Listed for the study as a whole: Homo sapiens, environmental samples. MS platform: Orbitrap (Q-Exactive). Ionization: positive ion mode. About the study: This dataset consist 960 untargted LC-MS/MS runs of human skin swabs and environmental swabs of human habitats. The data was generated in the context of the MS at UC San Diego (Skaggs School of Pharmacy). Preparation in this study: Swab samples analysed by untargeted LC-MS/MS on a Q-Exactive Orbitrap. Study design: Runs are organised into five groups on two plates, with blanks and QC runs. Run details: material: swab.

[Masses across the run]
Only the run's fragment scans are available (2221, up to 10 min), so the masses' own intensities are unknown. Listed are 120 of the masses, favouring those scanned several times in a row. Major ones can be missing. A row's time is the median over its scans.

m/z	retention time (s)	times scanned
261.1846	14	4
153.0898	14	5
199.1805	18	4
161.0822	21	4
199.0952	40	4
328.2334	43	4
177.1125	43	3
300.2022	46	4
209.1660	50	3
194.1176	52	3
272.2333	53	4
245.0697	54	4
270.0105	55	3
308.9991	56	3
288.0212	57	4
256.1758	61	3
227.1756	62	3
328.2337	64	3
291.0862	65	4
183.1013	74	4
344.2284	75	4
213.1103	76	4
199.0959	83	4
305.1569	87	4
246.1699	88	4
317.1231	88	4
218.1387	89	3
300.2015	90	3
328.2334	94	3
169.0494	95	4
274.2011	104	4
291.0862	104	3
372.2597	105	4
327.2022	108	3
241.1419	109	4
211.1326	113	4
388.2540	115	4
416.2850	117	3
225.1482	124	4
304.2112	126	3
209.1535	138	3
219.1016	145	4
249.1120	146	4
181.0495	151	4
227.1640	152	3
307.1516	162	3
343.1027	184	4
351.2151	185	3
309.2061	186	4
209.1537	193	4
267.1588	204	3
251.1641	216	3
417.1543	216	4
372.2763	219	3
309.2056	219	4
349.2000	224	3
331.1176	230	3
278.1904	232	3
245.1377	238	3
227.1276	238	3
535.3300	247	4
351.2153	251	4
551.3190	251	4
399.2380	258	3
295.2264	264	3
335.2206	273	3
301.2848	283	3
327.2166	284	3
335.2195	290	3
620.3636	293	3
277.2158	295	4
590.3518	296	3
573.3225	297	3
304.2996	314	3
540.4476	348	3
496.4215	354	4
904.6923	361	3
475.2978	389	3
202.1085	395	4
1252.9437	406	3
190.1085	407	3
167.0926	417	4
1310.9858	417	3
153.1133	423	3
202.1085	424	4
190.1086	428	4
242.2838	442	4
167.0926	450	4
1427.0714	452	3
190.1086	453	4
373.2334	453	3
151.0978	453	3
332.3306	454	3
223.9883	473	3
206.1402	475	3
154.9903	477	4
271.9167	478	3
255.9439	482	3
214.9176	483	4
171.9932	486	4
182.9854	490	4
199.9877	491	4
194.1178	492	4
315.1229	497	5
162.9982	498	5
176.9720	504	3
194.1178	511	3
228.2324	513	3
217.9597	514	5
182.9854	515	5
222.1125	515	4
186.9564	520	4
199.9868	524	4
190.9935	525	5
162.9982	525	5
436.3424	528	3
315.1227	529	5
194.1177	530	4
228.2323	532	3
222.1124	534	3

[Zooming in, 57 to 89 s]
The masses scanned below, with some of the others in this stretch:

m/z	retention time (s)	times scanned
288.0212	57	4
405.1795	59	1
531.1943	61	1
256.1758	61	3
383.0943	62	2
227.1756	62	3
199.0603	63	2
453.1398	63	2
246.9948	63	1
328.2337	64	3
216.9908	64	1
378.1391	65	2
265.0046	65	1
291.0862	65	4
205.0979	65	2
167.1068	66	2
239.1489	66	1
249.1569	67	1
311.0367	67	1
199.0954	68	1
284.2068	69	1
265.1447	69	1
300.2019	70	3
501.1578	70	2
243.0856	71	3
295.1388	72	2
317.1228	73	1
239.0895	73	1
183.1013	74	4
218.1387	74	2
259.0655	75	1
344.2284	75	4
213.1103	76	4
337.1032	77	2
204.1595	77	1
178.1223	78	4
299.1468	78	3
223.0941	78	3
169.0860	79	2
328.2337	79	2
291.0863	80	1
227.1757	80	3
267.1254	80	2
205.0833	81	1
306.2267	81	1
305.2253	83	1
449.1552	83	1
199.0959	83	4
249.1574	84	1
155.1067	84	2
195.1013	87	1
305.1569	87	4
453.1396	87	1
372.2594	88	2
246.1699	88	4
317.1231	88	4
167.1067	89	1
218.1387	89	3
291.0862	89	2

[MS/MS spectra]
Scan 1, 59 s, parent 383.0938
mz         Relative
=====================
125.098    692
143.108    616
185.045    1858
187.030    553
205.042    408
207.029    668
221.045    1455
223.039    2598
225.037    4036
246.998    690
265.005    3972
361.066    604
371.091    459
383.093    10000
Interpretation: [M+Na]+ of C15H20O10; a weak lead is Benzoic acid + 1O, 2MeO, O-Hex, COc1cc(C(=O)OC2OC(CO)C(O)C(O)C2O)cc(OC)c1O or something close to it.
Fragment ions: m/z 383.093 C15H20NaO10+ (precursor) | m/z 225.037 C8H10NaO6+ | m/z 221.045 C11H9O5+ | m/z 207.029 C10H7O5+ | m/z 185.045 C8H9O5+ | m/z 143.108 C8H15O2+

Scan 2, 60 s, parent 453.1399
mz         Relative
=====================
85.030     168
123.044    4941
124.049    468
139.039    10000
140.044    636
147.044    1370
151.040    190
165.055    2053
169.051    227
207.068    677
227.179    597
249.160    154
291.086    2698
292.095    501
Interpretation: [M+H]+ of C21H24O11; a weak lead is Catechin 7-O-glucopyranoside, OCC1OC(Oc2cc(O)c3c(c2)OC(c2ccc(O)c(O)c2)C(O)C3)C(O)C(O)C1O or something close to it. Class: Flavonoids.
Fragment ions: m/z 291.086 C15H15O6+ | m/z 165.055 C9H9O3+ | m/z 147.044 C9H7O2+ | m/z 139.039 C7H7O3+ | m/z 123.044 C7H7O2+

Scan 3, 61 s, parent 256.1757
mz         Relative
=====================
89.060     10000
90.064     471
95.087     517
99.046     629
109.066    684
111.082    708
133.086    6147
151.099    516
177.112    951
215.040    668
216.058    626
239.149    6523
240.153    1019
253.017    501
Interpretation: Likely pentaethylene glycol, OCCOCCOCCOCCOCCO (C10H22O6, [M+NH4]+). Class: Organooxygen compounds.
Fragment ions: m/z 239.149 C10H23O6+ loss of NH3 | m/z 177.112 C8H17O4+ (piece *CCOCCOCCOCCO) | m/z 133.086 C6H13O3+ (piece *CCOCCOCCO) | m/z 89.060 C4H9O2+ (piece *CCOCCO)
Possible structures for C10H22O6 [M+NH4]+ (probability): pentaethylene glycol, OCCOCCOCCOCCOCCO: 0.87 | not listed: 0.13

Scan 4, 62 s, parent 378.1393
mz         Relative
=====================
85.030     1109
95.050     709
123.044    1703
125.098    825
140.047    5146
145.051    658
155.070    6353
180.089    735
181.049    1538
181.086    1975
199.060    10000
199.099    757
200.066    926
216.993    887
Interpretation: Appears at about the same time as scan 1, and together they fit one molecule, C15H20O10, as [M+Na]+ there and [M+NH4]+ here. From this scan alone: Glucosyringic acid, COc1cc(C(=O)O)cc(OC)c1OC1OC(CO)C(O)C(O)C1O or a close isomer (C15H20O10, [M+NH4]+). Class: Tannins.
Fragment ions: m/z 199.060 C9H11O5+ | m/z 181.086 C10H13O3+ | m/z 181.049 C9H9O4+ | m/z 155.070 C8H11O3+ | m/z 140.047 C7H8O3+• | m/z 123.044 C7H7O2+
Possible structures for C15H20O10 [M+NH4]+ (probability): Glucosyringic acid, COc1cc(C(=O)O)cc(OC)c1OC1OC(CO)C(O)C(O)C1O: 0.40 | Benzoic acid + 1O, 2MeO, O-Hex, COc1cc(C(=O)OC2OC(CO)C(O)C(O)C2O)cc(OC)c1O: 0.12 | not listed: 0.48

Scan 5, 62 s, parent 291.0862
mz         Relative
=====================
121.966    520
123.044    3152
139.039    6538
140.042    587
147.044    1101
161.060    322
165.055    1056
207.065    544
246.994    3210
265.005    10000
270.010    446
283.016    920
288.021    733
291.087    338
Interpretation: Likely epicatechin, Oc1cc(O)c2c(c1)OC(c1ccc(O)c(O)c1)C(O)C2 (C15H14O6, [M+H]+). Much of the strong signal is not assigned to this ion.

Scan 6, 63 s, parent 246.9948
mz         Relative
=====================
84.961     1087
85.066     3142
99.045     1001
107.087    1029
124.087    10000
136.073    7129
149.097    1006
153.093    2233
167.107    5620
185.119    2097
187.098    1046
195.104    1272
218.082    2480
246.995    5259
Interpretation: No formula scored well. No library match.

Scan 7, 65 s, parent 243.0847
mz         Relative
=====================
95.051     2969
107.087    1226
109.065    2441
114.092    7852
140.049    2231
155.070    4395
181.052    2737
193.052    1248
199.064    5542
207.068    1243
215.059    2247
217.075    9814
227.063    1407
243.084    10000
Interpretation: Tentative composition C9H16NaO6+. This ion alone may not settle the call. Much of the strong signal is not assigned to this ion.

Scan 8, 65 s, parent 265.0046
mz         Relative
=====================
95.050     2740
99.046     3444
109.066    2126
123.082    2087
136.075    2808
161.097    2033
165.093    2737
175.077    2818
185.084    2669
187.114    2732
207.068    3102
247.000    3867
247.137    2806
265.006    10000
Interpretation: No formula scored well. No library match.

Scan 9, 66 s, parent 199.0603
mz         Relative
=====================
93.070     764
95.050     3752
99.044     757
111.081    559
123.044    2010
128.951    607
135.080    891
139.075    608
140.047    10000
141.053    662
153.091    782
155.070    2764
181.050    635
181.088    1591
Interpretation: Tentative: Syringic acid (C9H10O5, [M+H]+), COc1cc(C(=O)O)cc(OC)c1O, or a close isomer. Belongs to Benzene and substituted derivatives.
Fragment ions: m/z 181.050 C9H9O4+ loss of H2O | m/z 155.070 C8H11O3+ loss of CO2 | m/z 140.047 C7H8O3+• | m/z 123.044 C7H7O2+ loss of C2H4O3 | m/z 95.050 C6H7O+

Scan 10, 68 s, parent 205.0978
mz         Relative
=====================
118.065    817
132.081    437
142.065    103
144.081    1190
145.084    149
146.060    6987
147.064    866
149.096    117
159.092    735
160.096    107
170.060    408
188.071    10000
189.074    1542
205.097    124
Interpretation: Neutral formula C11H12N2O2 ([M+H]+); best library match Tryptophan, SMILES NC(Cc1c[nH]c2ccccc12)C(=O)O. The isomer O=C(O)CNCc1c[nH]c2ccccc12 fits about as well.
Fragment ions: m/z 205.097 C11H13N2O2+ (precursor) | m/z 188.071 C11H10NO2+ loss of NH3 | m/z 170.060 C11H8NO+ loss of H2O + NH3 | m/z 159.092 C10H11N2+ loss of CH2O2 | m/z 146.060 C9H8NO+ loss of C2H5NO | m/z 144.081 C10H10N+ loss of CH3NO2 | m/z 142.065 C10H8N+ loss of CH5NO2 | m/z 132.081 C9H10N+ loss of C2H3NO2 | m/z 118.065 C8H8N+ loss of C3H5NO2

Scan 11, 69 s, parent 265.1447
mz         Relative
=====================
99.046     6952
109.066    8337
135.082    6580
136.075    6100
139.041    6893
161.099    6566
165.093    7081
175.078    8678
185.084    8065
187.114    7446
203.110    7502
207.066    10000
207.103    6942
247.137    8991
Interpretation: No formula scored well. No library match.

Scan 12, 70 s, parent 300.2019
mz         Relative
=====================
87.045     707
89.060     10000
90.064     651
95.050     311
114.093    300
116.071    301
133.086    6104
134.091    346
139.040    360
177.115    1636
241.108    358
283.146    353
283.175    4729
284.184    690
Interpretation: Best structure, with high confidence: Hexaethylene glycol, OCCOCCOCCOCCOCCOCCO (C12H26O7, [M+NH4]+).
Fragment ions: m/z 283.175 C12H27O7+ loss of NH3 | m/z 133.086 C6H13O3+ (piece *CCOCCOCCO) | m/z 89.060 C4H9O2+ (piece *CCOCCO)
Possible structures for C12H26O7 [M+NH4]+ (probability): Hexaethylene glycol, OCCOCCOCCOCCOCCOCCO: 0.92 | not listed: 0.08

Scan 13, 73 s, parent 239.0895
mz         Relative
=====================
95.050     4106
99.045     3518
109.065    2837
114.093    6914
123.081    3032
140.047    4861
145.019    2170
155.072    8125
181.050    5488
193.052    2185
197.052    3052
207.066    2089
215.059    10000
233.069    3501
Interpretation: The ion is C10H16NaO5+. A better scan would help confirm this. Much of the strong signal is not assigned to this ion.

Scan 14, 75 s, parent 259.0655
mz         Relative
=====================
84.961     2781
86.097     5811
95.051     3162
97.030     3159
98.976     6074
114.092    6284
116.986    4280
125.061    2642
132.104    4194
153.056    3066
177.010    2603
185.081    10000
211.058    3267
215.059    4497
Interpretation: No formula scored well. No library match.

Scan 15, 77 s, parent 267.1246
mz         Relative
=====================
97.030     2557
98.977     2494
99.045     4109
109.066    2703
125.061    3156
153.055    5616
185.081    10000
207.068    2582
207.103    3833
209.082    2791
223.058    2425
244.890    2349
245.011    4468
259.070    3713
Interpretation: Neutral losses: C2H4O2 to 207.103. Small ions: 153.055 C8H9O3+, 99.045 C5H7O2+. No formula scored well. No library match.

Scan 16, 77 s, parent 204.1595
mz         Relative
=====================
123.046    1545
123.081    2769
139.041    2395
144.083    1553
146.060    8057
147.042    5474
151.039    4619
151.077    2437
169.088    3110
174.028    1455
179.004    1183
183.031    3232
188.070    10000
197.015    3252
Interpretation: Likely formula C10H18O3 ([M+NH4]+, ion C10H22NO3+). Much of the strong signal is not assigned to this ion.

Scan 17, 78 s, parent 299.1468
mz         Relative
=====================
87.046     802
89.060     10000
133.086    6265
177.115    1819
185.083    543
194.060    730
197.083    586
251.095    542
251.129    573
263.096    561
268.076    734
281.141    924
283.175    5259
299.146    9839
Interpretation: Tentative composition C13H24NaO6+. A better scan would help confirm this.
Fragment ions: m/z 299.146 C13H24NaO6+ (precursor) | m/z 133.086 C6H13O3+ | m/z 89.060 C4H9O2+

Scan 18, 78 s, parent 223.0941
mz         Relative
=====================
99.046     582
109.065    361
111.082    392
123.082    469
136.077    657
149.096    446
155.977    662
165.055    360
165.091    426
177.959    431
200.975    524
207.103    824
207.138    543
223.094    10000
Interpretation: Likely formula C10H16O4 ([M+Na]+, ion C10H16NaO4+).

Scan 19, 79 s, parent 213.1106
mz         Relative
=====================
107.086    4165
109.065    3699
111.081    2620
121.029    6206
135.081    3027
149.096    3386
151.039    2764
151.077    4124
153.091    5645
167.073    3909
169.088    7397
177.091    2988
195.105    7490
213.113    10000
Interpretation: Small ions: 109.065 C7H9O+, 107.086 C8H11+. No formula scored well. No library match.

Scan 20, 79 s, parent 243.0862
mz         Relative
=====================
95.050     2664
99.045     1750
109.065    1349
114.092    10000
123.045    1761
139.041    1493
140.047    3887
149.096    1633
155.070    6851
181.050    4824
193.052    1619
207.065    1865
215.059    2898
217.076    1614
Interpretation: Likely formula C11H14O6 ([M+H]+, ion C11H15O6+).
Fragment ions: m/z 207.065 C11H11O4+ loss of 2 H2O | m/z 181.050 C9H9O4+ loss of C2H6O2 | m/z 155.070 C8H11O3+ loss of C3H4O3 | m/z 140.047 C7H8O3+• | m/z 123.045 C7H7O2+ | m/z 109.065 C7H9O+ | m/z 99.045 C5H7O2+ | m/z 95.050 C6H7O+
Possible structures for C11H14O6 [M+H]+ (probability): 2,3-dihydroxy-1-(4-hydroxy-3,5-dimethoxyphenyl)propan-1-one, COc1cc(C(=O)C(O)CO)cc(OC)c1O: 0.44 | methyl 2-hydroxy-2-(4-hydroxy-3,5-dimethoxyphenyl)acetate, COC(=O)C(O)c1cc(OC)c(O)c(OC)c1: 0.04 | not listed: 0.52

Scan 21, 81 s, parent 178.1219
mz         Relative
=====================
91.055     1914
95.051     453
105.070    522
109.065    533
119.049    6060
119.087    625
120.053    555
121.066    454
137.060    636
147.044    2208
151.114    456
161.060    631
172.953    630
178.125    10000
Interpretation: Neutral losses: C3H9N to 119.049. Small ions: 109.065 C7H9O+, 105.070 C8H9+, 91.055 C7H7+. Commonly read as 91.055 (benzyl or tropylium), though other structures fit. No formula scored well. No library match.

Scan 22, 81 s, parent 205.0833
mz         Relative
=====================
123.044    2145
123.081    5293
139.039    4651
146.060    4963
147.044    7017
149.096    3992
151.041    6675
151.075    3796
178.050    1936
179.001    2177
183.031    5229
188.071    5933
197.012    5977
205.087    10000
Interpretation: Small ions: 149.096 C10H13O+, 139.039 C7H7O3+, 123.044 C7H7O2+. No formula scored well. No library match.

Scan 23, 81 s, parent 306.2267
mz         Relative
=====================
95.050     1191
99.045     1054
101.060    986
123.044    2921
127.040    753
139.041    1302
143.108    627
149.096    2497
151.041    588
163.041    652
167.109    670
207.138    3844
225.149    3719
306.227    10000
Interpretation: Tentative composition C15H32NO5+. This spectrum alone may not be enough to confirm it.
Fragment ions: m/z 306.227 C15H32NO5+ (precursor) | m/z 225.149 C13H21O3+ | m/z 207.138 C13H19O2+ | m/z 149.096 C10H13O+ | m/z 127.040 C6H7O3+ | m/z 123.044 C7H7O2+ | m/z 101.060 C5H9O2+ | m/z 99.045 C5H7O2+

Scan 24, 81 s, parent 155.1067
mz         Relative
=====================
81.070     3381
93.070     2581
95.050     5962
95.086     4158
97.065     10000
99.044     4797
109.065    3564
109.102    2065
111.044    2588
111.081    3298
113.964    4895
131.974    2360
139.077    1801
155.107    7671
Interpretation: Likely formula C9H14O2 ([M+H]+, ion C9H15O2+).
Fragment ions: m/z 155.107 C9H15O2+ (precursor) | m/z 111.081 C7H11O+ loss of C2H4O | m/z 111.044 C6H7O2+ loss of C3H8 | m/z 109.102 C8H13+ loss of CH2O2 | m/z 109.065 C7H9O+ loss of C2H6O | m/z 99.044 C5H7O2+ loss of C4H8 | m/z 97.065 C6H9O+ loss of C3H6O | m/z 95.086 C7H11+ loss of C2H4O2 | m/z 95.050 C6H7O+ loss of C3H8O | m/z 93.070 C7H9+ loss of C2H6O2 | m/z 81.070 C6H9+ loss of C3H6O2

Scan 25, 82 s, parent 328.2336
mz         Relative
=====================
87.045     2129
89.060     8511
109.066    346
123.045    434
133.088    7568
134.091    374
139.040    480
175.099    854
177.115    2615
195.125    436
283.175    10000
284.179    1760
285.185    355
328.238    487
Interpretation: Tentative composition C14H34NO7+. A better scan would help confirm this.
Fragment ions: m/z 283.175 C12H27O7+ loss of C2H7N | m/z 177.115 C11H15NO+• | m/z 89.060 C4H9O2+

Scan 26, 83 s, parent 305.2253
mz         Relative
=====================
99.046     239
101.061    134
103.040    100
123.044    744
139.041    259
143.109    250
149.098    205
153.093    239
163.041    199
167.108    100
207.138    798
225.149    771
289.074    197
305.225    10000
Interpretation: Small ions: 101.061 C5H9O2+. No formula scored well. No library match.

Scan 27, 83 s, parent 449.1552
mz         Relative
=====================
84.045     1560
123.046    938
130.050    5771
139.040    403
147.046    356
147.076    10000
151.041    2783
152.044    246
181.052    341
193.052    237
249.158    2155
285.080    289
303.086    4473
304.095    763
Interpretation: Likely formula C21H24N2O9 ([M+H]+, ion C21H25N2O9+).
Fragment ions: m/z 303.086 C16H15O6+ | m/z 147.076 C5H11N2O3+ | m/z 130.050 C5H8NO3+ | m/z 84.045 C4H6NO+
Possible structures for C21H24N2O9 [M+H]+ (probability): NC(=O)CCC(NCc1c(O)cc(O)c2c1OC(c1ccc(O)c(O)c1)C(O)C2)C(=O)O (in silico): 0.15 | not listed: 0.85

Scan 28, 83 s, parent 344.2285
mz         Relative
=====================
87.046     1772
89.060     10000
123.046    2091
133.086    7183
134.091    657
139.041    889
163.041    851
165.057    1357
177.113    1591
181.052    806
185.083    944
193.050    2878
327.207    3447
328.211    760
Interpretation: Likely heptaethylene glycol, OCCOCCOCCOCCOCCOCCOCCO (C14H30O8, [M+NH4]+). A better scan would help confirm this.
Fragment ions: m/z 177.113 C8H17O4+ (piece *CCOCCOCCOCCO) | m/z 133.086 C6H13O3+ (piece *CCOCCOCCO) | m/z 89.060 C4H9O2+ (piece *CCOCCO)
Possible structures for C14H30O8 [M+NH4]+ (probability): heptaethylene glycol, OCCOCCOCCOCCOCCOCCOCCO: 0.72 | not listed: 0.28

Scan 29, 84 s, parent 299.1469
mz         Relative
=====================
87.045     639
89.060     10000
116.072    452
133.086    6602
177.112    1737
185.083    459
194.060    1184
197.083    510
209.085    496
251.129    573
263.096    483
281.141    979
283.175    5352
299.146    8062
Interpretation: Likely formula C13H24O6 ([M+Na]+, ion C13H24NaO6+). A better scan would help confirm this.
Fragment ions: m/z 299.146 C13H24NaO6+ (precursor) | m/z 177.112 C8H17O4+ | m/z 133.086 C6H13O3+ | m/z 89.060 C4H9O2+ | m/z 87.045 C4H7O2+

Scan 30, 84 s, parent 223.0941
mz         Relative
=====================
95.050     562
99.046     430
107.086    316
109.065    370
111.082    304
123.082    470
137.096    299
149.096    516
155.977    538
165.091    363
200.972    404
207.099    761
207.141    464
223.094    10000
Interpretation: The ion is C10H16NaO4+. A better scan would help confirm this.

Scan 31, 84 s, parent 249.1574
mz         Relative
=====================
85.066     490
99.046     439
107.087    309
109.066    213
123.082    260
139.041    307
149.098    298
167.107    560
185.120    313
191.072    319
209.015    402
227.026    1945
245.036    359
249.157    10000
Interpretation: The ion is C12H22N2NaO2+. This ion alone may not settle the call.

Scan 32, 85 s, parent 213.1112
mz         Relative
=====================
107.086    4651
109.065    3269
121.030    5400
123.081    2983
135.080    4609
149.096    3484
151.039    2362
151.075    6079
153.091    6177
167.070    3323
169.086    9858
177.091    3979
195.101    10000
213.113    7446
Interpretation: The ion is C11H17O4+. A better scan would help confirm this.
Fragment ions: m/z 213.113 C11H17O4+ (precursor) | m/z 195.101 C11H15O3+ loss of H2O | m/z 177.091 C11H13O2+ loss of 2 H2O | m/z 169.086 C9H13O3+ loss of C2H4O | m/z 167.070 C9H11O3+ loss of C2H6O | m/z 153.091 C9H13O2+ loss of C2H4O2 | m/z 151.075 C9H11O2+ loss of C2H6O2 | m/z 151.039 C8H7O3+ | m/z 149.096 C10H13O+ loss of CH2O2 + H2O | m/z 109.065 C7H9O+ | m/z 107.086 C8H11+

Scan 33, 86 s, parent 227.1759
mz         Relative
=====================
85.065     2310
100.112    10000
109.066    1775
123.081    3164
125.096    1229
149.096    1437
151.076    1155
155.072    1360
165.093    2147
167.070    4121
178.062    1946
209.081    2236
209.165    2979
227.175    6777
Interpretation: The ion is C12H23N2O2+. A better scan would help confirm this.
Fragment ions: m/z 227.175 C12H23N2O2+ (precursor) | m/z 209.165 C12H21N2O+ loss of H2O | m/z 149.096 C10H13O+ | m/z 100.112 C6H14N+ | m/z 85.065 C5H9O+

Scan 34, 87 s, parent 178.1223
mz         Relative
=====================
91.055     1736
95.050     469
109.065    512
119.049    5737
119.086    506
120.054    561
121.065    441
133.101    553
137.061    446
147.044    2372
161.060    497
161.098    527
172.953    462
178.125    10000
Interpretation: Neutral losses: C3H9N to 119.049. Small ions: 133.101 C10H13+, 121.065 C8H9O+, 119.086 C9H11+, 109.065 C7H9O+, 95.050 C6H7O+, 91.055 C7H7+. Commonly read as 91.055 (benzyl or tropylium), though other structures fit. No formula scored well. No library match.

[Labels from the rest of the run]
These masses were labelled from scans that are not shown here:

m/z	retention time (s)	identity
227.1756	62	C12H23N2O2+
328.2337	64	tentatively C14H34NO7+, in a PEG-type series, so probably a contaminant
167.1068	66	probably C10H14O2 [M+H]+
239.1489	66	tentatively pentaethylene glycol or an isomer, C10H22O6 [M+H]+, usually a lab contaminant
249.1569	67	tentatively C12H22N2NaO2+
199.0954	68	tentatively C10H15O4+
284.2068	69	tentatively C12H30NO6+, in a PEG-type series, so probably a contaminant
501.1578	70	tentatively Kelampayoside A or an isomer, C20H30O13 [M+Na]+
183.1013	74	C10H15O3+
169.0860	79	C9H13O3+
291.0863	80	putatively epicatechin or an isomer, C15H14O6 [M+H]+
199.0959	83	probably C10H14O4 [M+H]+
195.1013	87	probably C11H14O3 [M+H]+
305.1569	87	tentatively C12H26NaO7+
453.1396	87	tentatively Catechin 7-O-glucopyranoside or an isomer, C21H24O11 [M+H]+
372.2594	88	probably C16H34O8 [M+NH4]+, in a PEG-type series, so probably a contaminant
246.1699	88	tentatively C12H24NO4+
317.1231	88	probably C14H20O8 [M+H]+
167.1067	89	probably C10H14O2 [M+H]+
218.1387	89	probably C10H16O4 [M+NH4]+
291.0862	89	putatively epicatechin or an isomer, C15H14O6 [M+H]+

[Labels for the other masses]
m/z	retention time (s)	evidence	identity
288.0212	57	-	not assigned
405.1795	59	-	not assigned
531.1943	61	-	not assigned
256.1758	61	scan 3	likely pentaethylene glycol, C10H22O6 [M+NH4]+, usually a lab contaminant
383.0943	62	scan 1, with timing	tentatively Benzoic acid + 1O, 2MeO, O-Hex or an isomer, C15H20O10 [M+Na]+, though it may just be [M+Na]+ of the molecule that gives 378.1391 (Glucosyringic acid or an isomer)
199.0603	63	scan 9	tentatively Syringic acid or an isomer, C9H10O5 [M+H]+
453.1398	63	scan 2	tentatively Catechin 7-O-glucopyranoside or an isomer, C21H24O11 [M+H]+
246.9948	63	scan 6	not assigned
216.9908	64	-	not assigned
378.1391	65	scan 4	Glucosyringic acid or an isomer, C15H20O10 [M+NH4]+
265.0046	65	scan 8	not assigned
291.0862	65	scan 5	likely epicatechin, C15H14O6 [M+H]+ (the spectrum may be mixed)
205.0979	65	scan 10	putatively Tryptophan or an isomer, C11H12N2O2 [M+H]+
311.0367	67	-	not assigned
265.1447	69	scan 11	not assigned
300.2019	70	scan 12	Hexaethylene glycol, C12H26O7 [M+NH4]+, usually a lab contaminant
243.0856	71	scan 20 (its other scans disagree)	probably C11H14O6 [M+H]+
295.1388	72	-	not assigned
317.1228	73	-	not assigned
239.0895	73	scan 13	probably C10H16NaO5+ (the spectrum may be mixed)
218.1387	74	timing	probably [M+NH4]+ of the molecule that gives 223.0941 (C10H16O4)
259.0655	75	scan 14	not assigned
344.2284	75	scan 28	likely heptaethylene glycol, C14H30O8 [M+NH4]+, usually a lab contaminant
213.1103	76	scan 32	probably C11H17O4+
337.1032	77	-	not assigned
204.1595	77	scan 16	probably C10H18O3 [M+NH4]+ (the spectrum may be mixed)
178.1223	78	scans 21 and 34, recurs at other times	not assigned (perhaps background, or a peak's tail)
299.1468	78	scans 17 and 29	probably C13H24O6 [M+Na]+
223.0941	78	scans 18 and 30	probably C10H16O4 [M+Na]+
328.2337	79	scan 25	tentatively C14H34NO7+, in a PEG-type series, so probably a contaminant
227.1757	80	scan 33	probably C12H23N2O2+
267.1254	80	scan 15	not assigned
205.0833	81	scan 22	not assigned
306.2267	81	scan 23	tentatively C15H32NO5+
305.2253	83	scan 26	not assigned
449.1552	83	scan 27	probably C21H24N2O9 [M+H]+
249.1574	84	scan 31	probably C12H22N2NaO2+
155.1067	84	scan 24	probably C9H14O2 [M+H]+

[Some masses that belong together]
- At 78 s, 2 masses probably come from one molecule, C10H16O4: 223.0941 [M+Na]+ and 218.1387 [M+NH4]+.